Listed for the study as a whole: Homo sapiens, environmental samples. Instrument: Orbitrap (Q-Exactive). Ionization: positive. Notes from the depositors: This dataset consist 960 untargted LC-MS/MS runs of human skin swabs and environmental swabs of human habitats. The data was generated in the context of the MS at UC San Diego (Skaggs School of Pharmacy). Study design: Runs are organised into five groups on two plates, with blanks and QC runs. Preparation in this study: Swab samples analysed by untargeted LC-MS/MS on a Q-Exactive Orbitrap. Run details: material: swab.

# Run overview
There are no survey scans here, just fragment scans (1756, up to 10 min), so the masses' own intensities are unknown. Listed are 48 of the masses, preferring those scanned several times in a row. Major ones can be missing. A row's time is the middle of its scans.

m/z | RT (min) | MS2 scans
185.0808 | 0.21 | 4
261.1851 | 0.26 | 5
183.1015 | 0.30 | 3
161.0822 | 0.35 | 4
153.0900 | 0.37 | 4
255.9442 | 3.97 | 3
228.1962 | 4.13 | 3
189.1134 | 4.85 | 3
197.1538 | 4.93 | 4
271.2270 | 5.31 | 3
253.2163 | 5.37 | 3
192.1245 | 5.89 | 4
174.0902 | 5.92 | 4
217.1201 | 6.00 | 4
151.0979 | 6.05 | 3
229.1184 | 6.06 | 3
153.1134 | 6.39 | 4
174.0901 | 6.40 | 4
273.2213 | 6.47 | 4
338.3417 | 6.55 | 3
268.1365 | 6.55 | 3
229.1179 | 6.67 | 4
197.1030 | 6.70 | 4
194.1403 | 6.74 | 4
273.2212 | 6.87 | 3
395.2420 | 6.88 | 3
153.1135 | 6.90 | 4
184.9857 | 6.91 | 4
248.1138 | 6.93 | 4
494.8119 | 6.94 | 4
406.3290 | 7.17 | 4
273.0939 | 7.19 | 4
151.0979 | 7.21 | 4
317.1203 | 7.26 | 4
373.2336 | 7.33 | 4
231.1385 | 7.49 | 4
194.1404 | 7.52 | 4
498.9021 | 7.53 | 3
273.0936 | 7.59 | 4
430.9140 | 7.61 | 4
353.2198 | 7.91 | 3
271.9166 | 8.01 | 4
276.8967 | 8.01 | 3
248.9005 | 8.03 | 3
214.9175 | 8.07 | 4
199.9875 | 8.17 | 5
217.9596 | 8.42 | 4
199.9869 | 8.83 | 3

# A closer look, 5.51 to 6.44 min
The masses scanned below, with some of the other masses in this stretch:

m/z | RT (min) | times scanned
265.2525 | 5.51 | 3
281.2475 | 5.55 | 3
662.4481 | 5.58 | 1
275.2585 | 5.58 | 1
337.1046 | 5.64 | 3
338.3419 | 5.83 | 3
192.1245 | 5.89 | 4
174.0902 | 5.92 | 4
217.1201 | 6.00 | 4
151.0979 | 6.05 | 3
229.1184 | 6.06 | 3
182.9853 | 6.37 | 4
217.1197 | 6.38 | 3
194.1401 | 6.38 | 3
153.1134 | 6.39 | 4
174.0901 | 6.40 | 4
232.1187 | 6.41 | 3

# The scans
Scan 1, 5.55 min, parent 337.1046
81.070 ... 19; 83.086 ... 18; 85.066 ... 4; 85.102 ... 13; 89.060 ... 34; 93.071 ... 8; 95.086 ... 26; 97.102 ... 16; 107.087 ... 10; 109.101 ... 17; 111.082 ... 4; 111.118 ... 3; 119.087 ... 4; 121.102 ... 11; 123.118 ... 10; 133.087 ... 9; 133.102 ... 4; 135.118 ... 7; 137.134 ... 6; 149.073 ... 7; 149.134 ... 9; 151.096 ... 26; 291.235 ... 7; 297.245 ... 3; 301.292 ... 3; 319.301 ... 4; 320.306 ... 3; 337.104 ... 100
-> Tentative composition C18H18NaO5+. This scan alone may not settle the call. (p = 0.85).
Peak formulas, by exact mass:
  81.070 C6H9+
  83.086 C6H11+
  85.066 C5H9O+
  85.102 C6H13+
  95.086 C7H11+
  97.102 C7H13+
  109.101 C8H13+
  111.082 C7H11O+
  119.087 C9H11+
  121.102 C9H13+
  133.102 C10H13+
  337.104 C18H18NaO5+ precursor

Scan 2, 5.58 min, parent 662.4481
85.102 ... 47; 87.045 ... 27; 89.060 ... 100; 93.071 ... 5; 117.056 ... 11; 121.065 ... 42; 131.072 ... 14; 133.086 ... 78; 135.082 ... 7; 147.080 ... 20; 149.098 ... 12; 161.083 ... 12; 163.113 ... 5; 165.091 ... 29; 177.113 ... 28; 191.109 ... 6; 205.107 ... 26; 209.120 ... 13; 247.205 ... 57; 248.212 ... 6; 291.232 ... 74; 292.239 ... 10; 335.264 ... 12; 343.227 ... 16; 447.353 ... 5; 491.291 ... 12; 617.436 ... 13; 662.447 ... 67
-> [M+NH4]+ of C34H60O11; best candidate, uncertain: CCCCCCCCCc1ccc(OCCOCCOCCOCCOCCOCCOCCOCCOCCC(=O)O)cc1. (p = 0.56).
Peak formulas, by exact mass:
  85.102 C6H13+
  87.045 C4H7O2+
  89.060 C4H9O2+
  117.056 C5H9O3+
  121.065 C8H9O+
  133.086 C6H13O3+
  135.082 C9H11O+
  147.080 C10H11O+
  161.083 C10H11NO+•
  163.113 C11H15O+
  165.091 C10H13O2+
  177.113 C8H17O4+
  205.107 C9H17O5+
  209.120 C15H15N+•
  247.205 C17H27O+
  291.232 C19H31O2+
  343.227 C22H31O3+
  662.447 C34H64NO11+ precursor
Structure candidates for C34H60O11 [M+NH4]+, most likely first:
  0.56 CCCCCCCCCc1ccc(OCCOCCOCCOCCOCCOCCOCCOCCOCCC(=O)O)cc1
  0.05 CCCCCCCCCc1ccc(OCCOCCOCCOCCOCCOCCOCCOCCOCC(=O)OC)cc1
  0.03 CCCCCCCCc1ccc(OCCOCCOCCOCCOCCOCCOCCOCCOCCOCC=O)cc1
  0.36 none of these

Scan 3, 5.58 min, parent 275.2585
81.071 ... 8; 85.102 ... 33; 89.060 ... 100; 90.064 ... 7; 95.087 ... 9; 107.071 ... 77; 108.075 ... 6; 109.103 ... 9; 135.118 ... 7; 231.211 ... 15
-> Ion C16H35O3+, likely [M+H]+ of C16H34O3; structure open. This scan alone may not settle the call. (p = 0.73).
Peak formulas, by exact mass:
  81.071 C6H9+
  85.102 C6H13+
  107.071 C4H11O3+
  135.118 C10H15+
Structure candidates for C16H34O3 [M+H]+, most likely first:
  0.35 2-(2-dodecoxyethoxy)ethanol, CCCCCCCCCCCCOCCOCCO
  0.65 none of these

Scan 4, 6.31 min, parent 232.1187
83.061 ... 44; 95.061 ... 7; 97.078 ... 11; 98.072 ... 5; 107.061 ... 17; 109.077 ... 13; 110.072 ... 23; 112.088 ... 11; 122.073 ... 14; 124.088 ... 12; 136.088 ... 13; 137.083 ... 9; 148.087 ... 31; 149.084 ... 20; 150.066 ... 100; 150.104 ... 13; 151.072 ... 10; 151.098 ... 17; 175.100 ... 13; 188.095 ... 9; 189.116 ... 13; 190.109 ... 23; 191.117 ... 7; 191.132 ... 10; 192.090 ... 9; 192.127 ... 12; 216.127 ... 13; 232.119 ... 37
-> Tentative composition C11H14N5O+. This ion alone may not settle the call. (p = 0.85).
Peak formulas, by exact mass:
  83.061 C4H7N2+
  95.061 C5H7N2+
  98.072 C4H8N3+
  107.061 C6H7N2+
  110.072 C5H8N3+
  148.087 C8H10N3+ (C3H4N2O lost)
  149.084 C9H11NO+•
  150.066 C7H8N3O+ (C4H6N2 lost)
  151.098 C7H11N4+ (C4H3NO lost)
  190.109 C9H12N5+ (C2H2O lost)
  232.119 C11H14N5O+ precursor

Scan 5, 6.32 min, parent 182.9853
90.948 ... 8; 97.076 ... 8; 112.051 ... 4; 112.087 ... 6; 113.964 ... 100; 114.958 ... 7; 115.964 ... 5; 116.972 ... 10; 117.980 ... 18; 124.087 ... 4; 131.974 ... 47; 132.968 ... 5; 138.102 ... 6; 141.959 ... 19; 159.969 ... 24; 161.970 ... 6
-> Reads as inorganic or metal-containing ion. (p = 0.80)

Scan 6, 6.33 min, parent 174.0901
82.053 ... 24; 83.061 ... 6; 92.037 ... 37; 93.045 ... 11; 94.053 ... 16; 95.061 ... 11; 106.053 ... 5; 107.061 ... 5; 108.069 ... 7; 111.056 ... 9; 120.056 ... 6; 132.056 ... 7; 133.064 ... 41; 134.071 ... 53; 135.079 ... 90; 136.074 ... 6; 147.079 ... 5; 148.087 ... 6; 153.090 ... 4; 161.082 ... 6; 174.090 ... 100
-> By mass alone: 134.071 C7H8N3+, 132.056 C7H6N3+, 120.056 C6H6N3+, 107.061 C6H7N2+.

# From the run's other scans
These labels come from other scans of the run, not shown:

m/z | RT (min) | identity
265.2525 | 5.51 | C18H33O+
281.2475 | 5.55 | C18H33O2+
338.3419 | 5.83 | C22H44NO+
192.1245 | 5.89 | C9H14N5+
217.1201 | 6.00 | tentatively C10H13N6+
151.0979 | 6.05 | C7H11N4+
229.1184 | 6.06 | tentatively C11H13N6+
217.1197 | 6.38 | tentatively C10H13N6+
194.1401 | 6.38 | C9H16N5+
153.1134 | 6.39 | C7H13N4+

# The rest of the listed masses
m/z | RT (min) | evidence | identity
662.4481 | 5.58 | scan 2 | tentatively CCCCCCCCCc1ccc(OCCOCCOCCOCCOCCOCCOCCOCCOCCC(=O)O)cc1, C34H60O11 [M+NH4]+, usually a lab contaminant
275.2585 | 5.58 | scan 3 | probably C16H34O3 [M+H]+
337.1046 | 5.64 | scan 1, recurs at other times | tentatively C18H18NaO5+ (perhaps background, or a peak's tail)
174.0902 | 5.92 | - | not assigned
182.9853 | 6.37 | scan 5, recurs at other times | probably an inorganic or metal-containing ion (perhaps background, or a peak's tail)
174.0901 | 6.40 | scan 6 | not assigned
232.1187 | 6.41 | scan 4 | tentatively C11H14N5O+